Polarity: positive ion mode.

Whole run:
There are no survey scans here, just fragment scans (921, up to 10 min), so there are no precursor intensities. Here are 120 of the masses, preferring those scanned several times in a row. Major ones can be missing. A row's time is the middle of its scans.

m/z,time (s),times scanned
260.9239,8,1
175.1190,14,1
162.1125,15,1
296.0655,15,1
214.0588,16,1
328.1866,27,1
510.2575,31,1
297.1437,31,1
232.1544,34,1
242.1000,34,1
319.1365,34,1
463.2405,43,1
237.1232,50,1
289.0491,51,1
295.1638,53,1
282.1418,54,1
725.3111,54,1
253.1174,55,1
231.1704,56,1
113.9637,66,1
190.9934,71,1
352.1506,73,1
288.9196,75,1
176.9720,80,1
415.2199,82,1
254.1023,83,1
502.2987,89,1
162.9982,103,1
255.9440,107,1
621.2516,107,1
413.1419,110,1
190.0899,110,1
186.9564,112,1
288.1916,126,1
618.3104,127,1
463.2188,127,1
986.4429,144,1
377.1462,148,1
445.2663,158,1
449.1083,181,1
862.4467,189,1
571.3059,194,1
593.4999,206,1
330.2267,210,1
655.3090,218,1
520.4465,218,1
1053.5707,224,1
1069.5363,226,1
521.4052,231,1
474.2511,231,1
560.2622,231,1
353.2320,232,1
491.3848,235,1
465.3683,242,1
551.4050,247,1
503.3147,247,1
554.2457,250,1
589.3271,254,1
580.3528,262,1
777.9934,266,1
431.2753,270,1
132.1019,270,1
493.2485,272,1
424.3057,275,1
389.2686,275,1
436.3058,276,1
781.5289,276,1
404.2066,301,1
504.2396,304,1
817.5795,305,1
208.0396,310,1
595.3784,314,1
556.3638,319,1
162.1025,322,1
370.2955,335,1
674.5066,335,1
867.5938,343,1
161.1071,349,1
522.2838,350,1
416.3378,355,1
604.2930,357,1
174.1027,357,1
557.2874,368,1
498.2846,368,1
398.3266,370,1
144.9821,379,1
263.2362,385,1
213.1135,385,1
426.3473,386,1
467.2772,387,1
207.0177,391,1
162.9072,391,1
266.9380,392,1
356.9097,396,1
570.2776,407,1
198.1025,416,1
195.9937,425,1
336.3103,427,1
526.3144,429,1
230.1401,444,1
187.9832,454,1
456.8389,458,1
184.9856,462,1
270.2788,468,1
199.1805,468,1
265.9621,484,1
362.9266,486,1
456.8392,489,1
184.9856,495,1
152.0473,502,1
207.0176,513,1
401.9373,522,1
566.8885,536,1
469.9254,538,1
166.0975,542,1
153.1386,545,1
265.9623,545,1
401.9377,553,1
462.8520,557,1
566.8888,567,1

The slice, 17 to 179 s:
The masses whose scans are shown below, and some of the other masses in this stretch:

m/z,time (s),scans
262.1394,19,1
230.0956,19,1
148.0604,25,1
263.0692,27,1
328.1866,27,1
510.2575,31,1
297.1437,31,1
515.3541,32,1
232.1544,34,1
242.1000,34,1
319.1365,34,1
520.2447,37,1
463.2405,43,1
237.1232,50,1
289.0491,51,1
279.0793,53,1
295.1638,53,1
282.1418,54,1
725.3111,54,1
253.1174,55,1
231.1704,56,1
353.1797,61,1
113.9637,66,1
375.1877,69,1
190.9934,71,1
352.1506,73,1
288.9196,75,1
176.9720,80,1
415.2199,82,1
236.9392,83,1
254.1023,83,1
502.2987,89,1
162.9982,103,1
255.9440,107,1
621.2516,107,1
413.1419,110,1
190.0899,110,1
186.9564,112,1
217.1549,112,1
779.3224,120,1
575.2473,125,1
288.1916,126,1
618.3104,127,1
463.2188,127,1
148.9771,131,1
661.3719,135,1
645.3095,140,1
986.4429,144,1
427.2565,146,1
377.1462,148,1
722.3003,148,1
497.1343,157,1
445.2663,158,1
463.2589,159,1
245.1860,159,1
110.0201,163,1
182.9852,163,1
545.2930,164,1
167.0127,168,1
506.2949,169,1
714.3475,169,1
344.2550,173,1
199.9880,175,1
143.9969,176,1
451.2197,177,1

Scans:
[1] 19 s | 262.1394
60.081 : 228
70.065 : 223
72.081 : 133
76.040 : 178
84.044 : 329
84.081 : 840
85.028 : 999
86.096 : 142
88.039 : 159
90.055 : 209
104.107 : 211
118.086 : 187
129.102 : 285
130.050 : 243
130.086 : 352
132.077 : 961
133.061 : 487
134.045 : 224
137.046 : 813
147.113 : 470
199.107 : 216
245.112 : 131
Best ion formula, uncertain: C10H20N3O5+.
Peaks:
- 199.107 C9H15N2O3+ (loss of CH5NO2)
- 147.113 C6H15N2O2+
- 134.045 C4H8NO4+
- 133.061 C4H9N2O3+
- 132.077 C4H10N3O2+
- 130.086 C6H12NO2+
- 130.050 C5H8NO3+
- 129.102 C6H13N2O+
- 118.086 C5H12NO2+
- 104.107 C5H14NO+
- 90.055 C3H8NO2+
- 88.039 C3H6NO2+
- 86.096 C5H12N+
- 85.028 C4H5O2+
- 84.081 C5H10N+
- 84.044 C4H6NO+
- 76.040 C2H6NO2+
- 72.081 C4H10N+
- 70.065 C4H8N+
- 60.081 C3H10N+

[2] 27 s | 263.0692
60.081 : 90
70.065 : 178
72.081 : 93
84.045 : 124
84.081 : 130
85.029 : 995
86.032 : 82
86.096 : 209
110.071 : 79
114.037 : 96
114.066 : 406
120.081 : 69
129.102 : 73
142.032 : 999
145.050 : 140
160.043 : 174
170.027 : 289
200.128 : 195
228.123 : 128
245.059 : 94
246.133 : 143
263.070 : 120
Ion C9H15N2O5S+, likely [M+H]+ of C9H14N2O5S; structure open. Class: Carboxylic acids and derivatives.
Peaks:
- 263.070 precursor
- 245.059 C9H13N2O4S+ (loss of H2O)
- 170.027 C7H8NO2S+ (loss of C2H7NO3)
- 160.043 C6H10NO2S+
- 145.050 C6H9O4+
- 142.032 C6H8NOS+
- 129.102 C6H13N2O+
- 120.081 C8H10N+
- 114.037 C5H8NS+
- 86.096 C5H12N+
- 85.029 C4H5O2+
- 84.081 C5H10N+
- 84.045 C4H6NO+
- 72.081 C4H10N+
- 70.065 C4H8N+
- 60.081 C3H10N+
Structure candidates for C9H14N2O5S [M+H]+, most likely first:
- O=CCCC(=O)NC(CS)C(=O)NCC(=O)O (in silico): 0.19
- other: 0.81

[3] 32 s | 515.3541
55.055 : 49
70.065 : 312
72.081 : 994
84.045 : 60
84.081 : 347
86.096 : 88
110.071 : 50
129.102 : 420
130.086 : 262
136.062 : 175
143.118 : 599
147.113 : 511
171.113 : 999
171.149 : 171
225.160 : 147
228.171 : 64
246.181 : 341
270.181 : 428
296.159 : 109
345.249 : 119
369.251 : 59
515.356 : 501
Ion C24H47N6O6+, likely [M+H]+ of C24H46N6O6; structure open. Class: Polypeptides.
Peaks:
- 515.356 precursor
- 369.251 C18H33N4O4+
- 345.249 C16H33N4O4+
- 296.159 C12H20N6O3+•
- 270.181 C13H24N3O3+
- 246.181 C11H24N3O3+
- 228.171 C11H22N3O2+
- 225.160 C12H21N2O2+
- 171.149 C9H19N2O+
- 171.113 C8H15N2O2+
- 147.113 C6H15N2O2+
- 143.118 C7H15N2O+
- 136.062 C5H6N5+
- 130.086 C6H12NO2+
- 129.102 C6H13N2O+
- 110.071 C5H8N3+
- 86.096 C5H12N+
- 84.081 C5H10N+
- 84.045 C4H6NO+
- 72.081 C4H10N+
- 70.065 C4H8N+
- 55.055 C4H7+
Structure candidates for C24H46N6O6 [M+H]+, most likely first:
- CC(N)C(=O)NC(C(=O)NC(C(=O)NC(C(=O)NC(CCCCN)C(=O)O)C(C)C)C(C)C)C(C)C (in silico): 0.18
- other: 0.82

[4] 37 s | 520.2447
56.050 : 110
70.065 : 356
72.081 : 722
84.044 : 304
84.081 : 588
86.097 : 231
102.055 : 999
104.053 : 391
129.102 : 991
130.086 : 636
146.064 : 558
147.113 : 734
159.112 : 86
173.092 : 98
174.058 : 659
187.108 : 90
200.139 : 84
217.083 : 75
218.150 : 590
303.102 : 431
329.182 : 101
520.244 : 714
Ion C21H38N5O8S+, likely [M+H]+ of C21H37N5O8S; structure open. Class: Polypeptides.
Peaks:
- 520.244 precursor
- 329.182 C14H25N4O5+
- 303.102 C12H19N2O5S+
- 218.150 C9H20N3O3+
- 217.083 C8H13N2O5+
- 200.139 C9H18N3O2+
- 187.108 C8H15N2O3+
- 174.058 C7H12NO2S+
- 173.092 C7H13N2O3+
- 159.112 C7H15N2O2+
- 147.113 C6H15N2O2+
- 146.064 C6H12NOS+
- 130.086 C6H12NO2+
- 129.102 C6H13N2O+
- 104.053 C4H10NS+
- 102.055 C4H8NO2+
- 86.097 C5H12N+
- 84.081 C5H10N+
- 84.044 C4H6NO+
- 72.081 C4H10N+
- 70.065 C4H8N+
- 56.050 C3H6N+
Structure candidates for C21H37N5O8S [M+H]+, most likely first:
- CSCCC(NC(C)=O)C(=O)NC(CCC(=O)O)C(=O)NC(C)C(=O)NC(CCCCN)C(=O)O (in silico): 0.22
- other: 0.78

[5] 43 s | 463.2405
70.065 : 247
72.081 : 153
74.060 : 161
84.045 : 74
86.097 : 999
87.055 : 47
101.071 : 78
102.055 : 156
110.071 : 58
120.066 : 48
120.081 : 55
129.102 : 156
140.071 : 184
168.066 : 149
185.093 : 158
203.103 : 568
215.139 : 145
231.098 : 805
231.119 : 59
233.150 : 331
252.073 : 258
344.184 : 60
Ion C19H35N4O9+, likely [M+H]+ of C19H34N4O9; structure open. Class: Polypeptides.
Peaks:
- 252.073 C11H12N2O5+•
- 233.150 C10H21N2O4+
- 231.098 C9H15N2O5+
- 215.139 C10H19N2O3+
- 203.103 C8H15N2O4+
- 185.093 C8H13N2O3+
- 168.066 C8H10NO3+
- 140.071 C7H10NO2+
- 129.102 C6H13N2O+
- 120.081 C8H10N+
- 120.066 C4H10NO3+
- 110.071 C5H8N3+
- 102.055 C4H8NO2+
- 101.071 C4H9N2O+
- 87.055 C3H7N2O+
- 86.097 C5H12N+
- 84.045 C4H6NO+
- 74.060 C3H8NO+
- 72.081 C4H10N+
- 70.065 C4H8N+
Structure candidates for C19H34N4O9 [M+H]+, most likely first:
- CC(C)CC(NC(=O)C(CCC(=O)O)NC(=O)C(N)C(C)O)C(=O)NC(C(=O)O)C(C)O (in silico): 0.08
- CCC(C)C(NC(=O)C(CCC(=O)O)NC(=O)C(N)C(C)O)C(=O)NC(C(=O)O)C(C)O (in silico): 0.04
- other: 0.88

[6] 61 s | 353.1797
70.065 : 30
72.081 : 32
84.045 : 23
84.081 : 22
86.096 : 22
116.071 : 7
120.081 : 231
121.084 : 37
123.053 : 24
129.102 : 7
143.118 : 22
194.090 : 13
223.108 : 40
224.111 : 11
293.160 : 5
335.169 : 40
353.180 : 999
Ion C14H26N4NaO5+, likely [M+Na]+ of C14H26N4O5; structure open. Another ion of the same compound would help confirm this.
Peaks:
- 353.180 precursor
- 335.169 C14H24N4NaO4+ (loss of H2O)
- 223.108 C11H15N2O3+
- 194.090 C7H13N3NaO2+
- 143.118 C7H15N2O+
- 123.053 C4H8N2NaO+
- 120.081 C8H10N+
- 86.096 C5H12N+
- 84.081 C5H10N+
- 84.045 C4H6NO+
- 72.081 C4H10N+
- 70.065 C4H8N+

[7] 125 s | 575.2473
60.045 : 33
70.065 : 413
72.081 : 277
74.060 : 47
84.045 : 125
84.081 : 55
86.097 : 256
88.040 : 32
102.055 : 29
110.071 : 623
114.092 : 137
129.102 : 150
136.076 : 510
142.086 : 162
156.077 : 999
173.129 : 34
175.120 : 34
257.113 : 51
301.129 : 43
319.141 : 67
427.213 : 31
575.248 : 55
Ion C26H35N6O9+, likely [M+H]+ of C26H34N6O9; structure open. Class: Polypeptides.
Peaks:
- 575.248 precursor
- 319.141 C15H19N4O4+
- 257.113 C11H17N2O5+
- 156.077 C6H10N3O2+
- 142.086 C7H12NO2+
- 136.076 C8H10NO+
- 129.102 C6H13N2O+
- 114.092 C6H12NO+
- 110.071 C5H8N3+
- 86.097 C5H12N+
- 84.081 C5H10N+
- 84.045 C4H6NO+
- 74.060 C3H8NO+
- 72.081 C4H10N+
- 70.065 C4H8N+
Structure candidates for C26H34N6O9 [M+H]+, most likely first:
- CC(=O)NC(C(=O)NC(CC(=O)O)C(=O)NC(Cc1ccc(O)cc1)C(=O)NC(Cc1cnc[nH]1)C(=O)O)C(C)C (in silico): 0.11
- other: 0.89

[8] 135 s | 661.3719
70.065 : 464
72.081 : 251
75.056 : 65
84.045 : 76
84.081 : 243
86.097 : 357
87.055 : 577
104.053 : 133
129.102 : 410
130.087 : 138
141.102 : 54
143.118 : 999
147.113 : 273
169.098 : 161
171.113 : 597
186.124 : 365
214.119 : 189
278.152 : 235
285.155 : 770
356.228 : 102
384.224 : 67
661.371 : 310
Ion C28H53N8O8S+, likely [M+H]+ of C28H52N8O8S; structure open. Class: Carboxylic acids and derivatives.
Peaks:
- 661.371 precursor
- 384.224 C17H30N5O5+
- 214.119 C9H16N3O3+
- 186.124 C8H16N3O2+
- 171.113 C8H15N2O2+
- 147.113 C6H15N2O2+
- 143.118 C7H15N2O+
- 141.102 C7H13N2O+
- 130.087 C6H12NO2+
- 129.102 C6H13N2O+
- 104.053 C4H10NS+
- 87.055 C3H7N2O+
- 86.097 C5H12N+
- 84.081 C5H10N+
- 84.045 C4H6NO+
- 75.056 C2H7N2O+
- 72.081 C4H10N+
- 70.065 C4H8N+

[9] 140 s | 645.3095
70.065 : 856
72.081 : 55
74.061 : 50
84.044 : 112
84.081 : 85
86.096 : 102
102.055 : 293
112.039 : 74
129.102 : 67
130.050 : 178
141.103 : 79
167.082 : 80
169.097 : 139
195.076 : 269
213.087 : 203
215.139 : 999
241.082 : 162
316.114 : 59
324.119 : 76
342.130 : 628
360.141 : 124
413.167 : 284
Ion C27H45N6O12+, likely [M+H]+ of C27H44N6O12; structure open. Class: Polypeptides.
Peaks:
- 360.141 C14H22N3O8+
- 342.130 C14H20N3O7+
- 324.119 C14H18N3O6+
- 316.114 C12H18N3O7+
- 241.082 C10H13N2O5+
- 215.139 C10H19N2O3+
- 213.087 C9H13N2O4+
- 195.076 C9H11N2O3+
- 169.097 C8H13N2O2+
- 167.082 C8H11N2O2+
- 141.103 C7H13N2O+
- 130.050 C5H8NO3+
- 129.102 C6H13N2O+
- 112.039 C5H6NO2+
- 102.055 C4H8NO2+
- 86.096 C5H12N+
- 84.081 C5H10N+
- 84.044 C4H6NO+
- 74.061 C3H8NO+
- 72.081 C4H10N+
- 70.065 C4H8N+

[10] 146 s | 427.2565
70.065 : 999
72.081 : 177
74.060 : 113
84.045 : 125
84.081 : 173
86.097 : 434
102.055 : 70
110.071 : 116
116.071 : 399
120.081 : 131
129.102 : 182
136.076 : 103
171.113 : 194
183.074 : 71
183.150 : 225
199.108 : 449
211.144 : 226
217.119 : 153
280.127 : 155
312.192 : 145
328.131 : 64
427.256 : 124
Ion C20H35N4O6+, likely [M+H]+ of C20H34N4O6; structure open.
Peaks:
- 427.256 precursor
- 312.192 C15H26N3O4+
- 217.119 C9H17N2O4+
- 211.144 C11H19N2O2+
- 199.108 C9H15N2O3+
- 183.150 C10H19N2O+
- 171.113 C8H15N2O2+
- 136.076 C8H10NO+
- 129.102 C6H13N2O+
- 120.081 C8H10N+
- 116.071 C5H10NO2+
- 110.071 C5H8N3+
- 102.055 C4H8NO2+
- 86.097 C5H12N+
- 84.081 C5H10N+
- 84.045 C4H6NO+
- 74.060 C3H8NO+
- 72.081 C4H10N+
- 70.065 C4H8N+
Structure candidates for C20H34N4O6 [M+H]+, most likely first:
- CC(C)CC(N)C(=O)N1CCCC1C(=O)NC(C(=O)N1CCCC1C(=O)O)C(C)O (in silico): 0.11
- CCC(C)C(N)C(=O)N1CCCC1C(=O)NC(C(=O)N1CCCC1C(=O)O)C(C)O (in silico): 0.07
- other: 0.82

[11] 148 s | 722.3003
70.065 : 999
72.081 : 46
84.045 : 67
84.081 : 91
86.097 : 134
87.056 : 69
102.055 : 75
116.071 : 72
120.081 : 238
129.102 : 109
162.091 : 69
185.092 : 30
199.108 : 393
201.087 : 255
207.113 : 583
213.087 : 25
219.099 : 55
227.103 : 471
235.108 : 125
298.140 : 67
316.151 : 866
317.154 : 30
Composition C31H44N7O13+; not identified further. Class: Polypeptides.
Peaks:
- 235.108 C12H15N2O3+
- 227.103 C10H15N2O4+
- 207.113 C11H15N2O2+
- 201.087 C8H13N2O4+
- 199.108 C9H15N2O3+
- 162.091 C10H12NO+
- 129.102 C6H13N2O+
- 120.081 C8H10N+
- 116.071 C5H10NO2+
- 102.055 C4H8NO2+
- 87.056 C3H7N2O+
- 86.097 C5H12N+
- 84.081 C5H10N+
- 84.045 C4H6NO+
- 72.081 C4H10N+
- 70.065 C4H8N+

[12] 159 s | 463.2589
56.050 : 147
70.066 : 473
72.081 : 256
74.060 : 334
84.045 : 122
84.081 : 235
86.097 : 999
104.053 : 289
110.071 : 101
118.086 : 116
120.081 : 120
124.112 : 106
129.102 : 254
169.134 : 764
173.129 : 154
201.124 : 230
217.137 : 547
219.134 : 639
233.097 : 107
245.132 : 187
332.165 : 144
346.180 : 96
Ion C20H39N4O6S+, likely [M+H]+ of C20H38N4O6S; structure open. Class: Carboxylic acids and derivatives.
Peaks:
- 346.180 C15H28N3O4S+
- 233.097 C17H13O+
- 219.134 C9H19N2O4+
- 217.137 C10H21N2OS+
- 201.124 C9H17N2O3+
- 173.129 C8H17N2O2+
- 169.134 C9H17N2O+
- 129.102 C6H13N2O+
- 124.112 C8H14N+
- 120.081 C8H10N+
- 118.086 C5H12NO2+
- 110.071 C5H8N3+
- 104.053 C4H10NS+
- 86.097 C5H12N+
- 84.081 C5H10N+
- 84.045 C4H6NO+
- 74.060 C3H8NO+
- 72.081 C4H10N+
- 70.066 C4H8N+
- 56.050 C3H6N+

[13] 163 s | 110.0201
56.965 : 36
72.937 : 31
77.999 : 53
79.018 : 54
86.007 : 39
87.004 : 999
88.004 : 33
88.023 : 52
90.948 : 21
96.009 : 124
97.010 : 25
Likely inorganic or metal-containing ion. This scan alone may not settle the call.

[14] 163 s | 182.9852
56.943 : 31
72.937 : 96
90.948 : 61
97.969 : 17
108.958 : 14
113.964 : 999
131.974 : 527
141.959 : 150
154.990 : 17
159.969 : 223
Likely inorganic or metal-containing ion.

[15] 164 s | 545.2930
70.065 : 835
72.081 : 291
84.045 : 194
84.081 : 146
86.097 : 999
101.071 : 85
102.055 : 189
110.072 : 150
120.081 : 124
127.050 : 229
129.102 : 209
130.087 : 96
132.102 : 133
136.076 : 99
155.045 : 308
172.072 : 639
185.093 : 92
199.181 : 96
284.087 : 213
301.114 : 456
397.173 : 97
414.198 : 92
Ion C23H41N6O9+, likely [M+H]+ of C23H40N6O9; structure open. This scan alone may not settle the call.
Peaks:
- 414.198 C17H28N5O7+
- 397.173 C17H25N4O7+
- 301.114 C11H17N4O6+
- 284.087 C11H14N3O6+
- 199.181 C11H23N2O+
- 185.093 C8H13N2O3+
- 172.072 C6H10N3O3+
- 155.045 C6H7N2O3+
- 136.076 C8H10NO+
- 132.102 C6H14NO2+
- 130.087 C6H12NO2+
- 129.102 C6H13N2O+
- 127.050 C5H7N2O2+
- 120.081 C8H10N+
- 110.072 C5H8N3+
- 102.055 C4H8NO2+
- 101.071 C4H9N2O+
- 86.097 C5H12N+
- 84.081 C5H10N+
- 84.045 C4H6NO+
- 72.081 C4H10N+
- 70.065 C4H8N+

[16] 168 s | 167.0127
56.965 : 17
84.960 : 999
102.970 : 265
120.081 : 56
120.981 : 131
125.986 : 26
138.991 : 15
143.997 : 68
Likely inorganic or metal-containing ion.

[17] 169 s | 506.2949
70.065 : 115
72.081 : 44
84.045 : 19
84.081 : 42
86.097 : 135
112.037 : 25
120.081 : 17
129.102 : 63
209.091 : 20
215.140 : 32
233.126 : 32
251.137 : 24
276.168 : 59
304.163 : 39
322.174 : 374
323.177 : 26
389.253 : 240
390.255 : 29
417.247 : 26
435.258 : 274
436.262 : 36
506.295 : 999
Best ion formula, uncertain: C23H41N5NaO6+.
Peaks:
- 506.295 precursor
- 435.258 C20H36N4NaO5+ (loss of C3H5NO)
- 417.247 C20H34N4NaO4+ (loss of C3H7NO2)
- 389.253 C19H34N4NaO3+
- 251.137 C11H20N2NaO3+
- 233.126 C11H18N2NaO2+
- 215.140 C10H19N2O3+
- 209.091 C8H14N2NaO3+
- 129.102 C6H13N2O+
- 120.081 C8H10N+
- 112.037 C3H7NNaO2+
- 86.097 C5H12N+
- 84.081 C5H10N+
- 84.045 C4H6NO+
- 72.081 C4H10N+
- 70.065 C4H8N+
Structure candidates for C23H41N5O6 [M+Na]+, most likely first:
- CC(C)CC(N)C(=O)N1CCCC1C(=O)NC(C)C(=O)NC(CC(C)C)C(=O)NC(C)C(=O)O (in silico): 0.04
- CCC(C)C(N)C(=O)N1CCCC1C(=O)NC(C)C(=O)NC(C(=O)NC(C)C(=O)O)C(C)CC (in silico): 0.03
- CCC(C)C(NC(=O)C(C)NC(=O)C1CCCN1C(=O)C(N)CC(C)C)C(=O)NC(C)C(=O)O (in silico): 0.03
- other: 0.90

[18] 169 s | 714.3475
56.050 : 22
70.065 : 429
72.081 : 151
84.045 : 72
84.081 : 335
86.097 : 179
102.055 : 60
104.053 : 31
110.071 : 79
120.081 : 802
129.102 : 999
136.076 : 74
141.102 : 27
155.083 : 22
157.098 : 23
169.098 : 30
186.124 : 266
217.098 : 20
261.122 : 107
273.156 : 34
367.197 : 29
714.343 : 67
Composition C34H48N7O10+; not identified further. Class: Polypeptides.
Peaks:
- 714.343 precursor
- 186.124 C8H16N3O2+
- 136.076 C8H10NO+
- 129.102 C6H13N2O+
- 120.081 C8H10N+
- 110.071 C5H8N3+
- 102.055 C4H8NO2+
- 86.097 C5H12N+
- 84.081 C5H10N+
- 84.045 C4H6NO+
- 72.081 C4H10N+
- 70.065 C4H8N+

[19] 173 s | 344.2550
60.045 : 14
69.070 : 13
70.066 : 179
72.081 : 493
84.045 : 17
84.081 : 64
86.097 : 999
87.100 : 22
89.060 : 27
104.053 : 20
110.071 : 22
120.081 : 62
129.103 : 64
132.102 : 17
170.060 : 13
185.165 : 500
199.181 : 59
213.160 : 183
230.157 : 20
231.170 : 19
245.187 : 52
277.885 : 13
Ion C17H34N3O4+, likely [M+H]+ of C17H33N3O4; structure open. Class: Polypeptides.
Peaks:
- 245.187 C12H25N2O3+ (loss of C5H9NO)
- 213.160 C11H21N2O2+
- 199.181 C11H23N2O+
- 185.165 C10H21N2O+
- 129.103 C6H13N2O+
- 120.081 C8H10N+
- 86.097 C5H12N+
- 84.081 C5H10N+
- 72.081 C4H10N+
- 70.066 C4H8N+
Structure candidates for C17H33N3O4 [M+H]+, most likely first:
- Val-Ile-Ile, CCC(C)C(NC(=O)C(NC(=O)C(N)C(C)C)C(C)CC)C(=O)O: 0.06
- Val-Ile-Leu, CCC(C)C(NC(=O)C(N)C(C)C)C(=O)NC(CC(C)C)C(=O)O: 0.04
- Val-Leu-Ile, CCC(C)C(NC(=O)C(CC(C)C)NC(=O)C(N)C(C)C)C(=O)O: 0.03
- other: 0.87

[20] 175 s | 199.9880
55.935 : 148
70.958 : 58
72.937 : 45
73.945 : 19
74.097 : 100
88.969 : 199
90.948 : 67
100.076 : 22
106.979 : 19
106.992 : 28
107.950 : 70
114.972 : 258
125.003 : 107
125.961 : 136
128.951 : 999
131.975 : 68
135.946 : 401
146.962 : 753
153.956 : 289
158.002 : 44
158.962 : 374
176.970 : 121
Likely inorganic or metal-containing ion.

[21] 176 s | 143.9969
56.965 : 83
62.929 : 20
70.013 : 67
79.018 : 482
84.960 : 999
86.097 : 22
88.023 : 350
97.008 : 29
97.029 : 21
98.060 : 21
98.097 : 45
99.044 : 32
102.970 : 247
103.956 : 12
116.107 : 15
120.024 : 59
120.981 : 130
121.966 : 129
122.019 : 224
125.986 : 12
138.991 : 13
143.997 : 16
Likely inorganic or metal-containing ion. This scan alone may not settle the call.

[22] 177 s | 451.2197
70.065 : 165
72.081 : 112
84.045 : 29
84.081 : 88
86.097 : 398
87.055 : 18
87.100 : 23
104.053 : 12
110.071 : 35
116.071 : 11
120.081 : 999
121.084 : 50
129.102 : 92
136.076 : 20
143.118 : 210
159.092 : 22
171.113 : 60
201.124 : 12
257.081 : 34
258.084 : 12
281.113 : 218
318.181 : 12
Low-mass fragments fit 171.113 C8H15N2O2+, 143.118 C7H15N2O+, 129.102 C6H13N2O+, 120.081 C8H10N+, 86.097 C5H12N+, 84.081 C5H10N+, 72.081 C4H10N+, 70.065 C4H8N+. No confident formula. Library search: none.

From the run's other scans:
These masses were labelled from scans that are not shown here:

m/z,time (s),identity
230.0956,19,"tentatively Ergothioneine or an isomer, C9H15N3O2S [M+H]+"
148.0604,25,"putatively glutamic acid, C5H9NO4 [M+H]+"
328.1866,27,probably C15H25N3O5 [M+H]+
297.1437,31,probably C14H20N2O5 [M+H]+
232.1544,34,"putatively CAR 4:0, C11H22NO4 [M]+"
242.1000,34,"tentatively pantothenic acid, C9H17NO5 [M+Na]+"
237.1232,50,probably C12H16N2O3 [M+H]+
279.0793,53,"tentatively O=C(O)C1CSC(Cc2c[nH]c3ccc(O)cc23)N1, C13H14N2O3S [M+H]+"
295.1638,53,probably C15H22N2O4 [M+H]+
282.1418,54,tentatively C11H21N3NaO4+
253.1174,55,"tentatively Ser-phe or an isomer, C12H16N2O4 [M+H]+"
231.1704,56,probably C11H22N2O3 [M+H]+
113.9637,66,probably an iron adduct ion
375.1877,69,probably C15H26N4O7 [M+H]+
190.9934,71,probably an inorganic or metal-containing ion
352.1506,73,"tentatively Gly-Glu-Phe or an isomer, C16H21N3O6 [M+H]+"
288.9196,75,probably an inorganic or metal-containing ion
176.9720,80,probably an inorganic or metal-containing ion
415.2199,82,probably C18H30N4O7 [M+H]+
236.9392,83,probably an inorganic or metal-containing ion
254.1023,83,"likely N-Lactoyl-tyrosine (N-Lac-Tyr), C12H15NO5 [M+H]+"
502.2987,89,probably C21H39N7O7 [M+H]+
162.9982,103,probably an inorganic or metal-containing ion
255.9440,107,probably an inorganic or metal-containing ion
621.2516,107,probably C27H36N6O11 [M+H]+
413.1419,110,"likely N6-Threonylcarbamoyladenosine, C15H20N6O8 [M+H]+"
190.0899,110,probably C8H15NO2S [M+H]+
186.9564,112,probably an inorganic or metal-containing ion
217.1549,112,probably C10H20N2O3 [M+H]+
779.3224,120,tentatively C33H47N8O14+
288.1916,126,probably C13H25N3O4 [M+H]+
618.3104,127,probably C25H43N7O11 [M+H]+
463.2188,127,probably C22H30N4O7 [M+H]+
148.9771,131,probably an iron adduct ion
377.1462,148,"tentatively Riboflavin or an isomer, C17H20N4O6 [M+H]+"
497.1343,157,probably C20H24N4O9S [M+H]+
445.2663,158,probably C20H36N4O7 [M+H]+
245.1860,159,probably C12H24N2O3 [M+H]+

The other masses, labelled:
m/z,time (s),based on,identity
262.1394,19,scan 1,tentatively C10H20N3O5+
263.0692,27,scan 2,probably C9H14N2O5S [M+H]+
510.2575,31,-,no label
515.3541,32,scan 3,probably C24H46N6O6 [M+H]+
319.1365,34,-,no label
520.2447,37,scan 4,probably C21H37N5O8S [M+H]+
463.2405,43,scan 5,probably C19H34N4O9 [M+H]+
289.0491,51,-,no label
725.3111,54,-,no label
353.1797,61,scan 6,probably C14H26N4O5 [M+Na]+
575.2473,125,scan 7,probably C26H34N6O9 [M+H]+
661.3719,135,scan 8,probably C28H52N8O8S [M+H]+
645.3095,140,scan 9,probably C27H44N6O12 [M+H]+
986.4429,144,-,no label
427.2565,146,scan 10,probably C20H34N4O6 [M+H]+
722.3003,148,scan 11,C31H44N7O13+
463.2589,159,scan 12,probably C20H38N4O6S [M+H]+
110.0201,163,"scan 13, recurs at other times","probably an inorganic or metal-containing ion (perhaps background, or a peak's tail)"
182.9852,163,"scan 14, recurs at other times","probably an inorganic or metal-containing ion (perhaps background, or a peak's tail)"
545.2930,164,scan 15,probably C23H40N6O9 [M+H]+
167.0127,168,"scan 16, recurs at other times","probably an inorganic or metal-containing ion (perhaps background, or a peak's tail)"
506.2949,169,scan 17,tentatively C23H41N5NaO6+
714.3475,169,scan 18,C34H48N7O10+
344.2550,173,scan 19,probably C17H33N3O4 [M+H]+
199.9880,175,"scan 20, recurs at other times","probably an inorganic or metal-containing ion (perhaps background, or a peak's tail)"
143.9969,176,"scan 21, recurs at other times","probably an inorganic or metal-containing ion (perhaps background, or a peak's tail)"
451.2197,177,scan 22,no label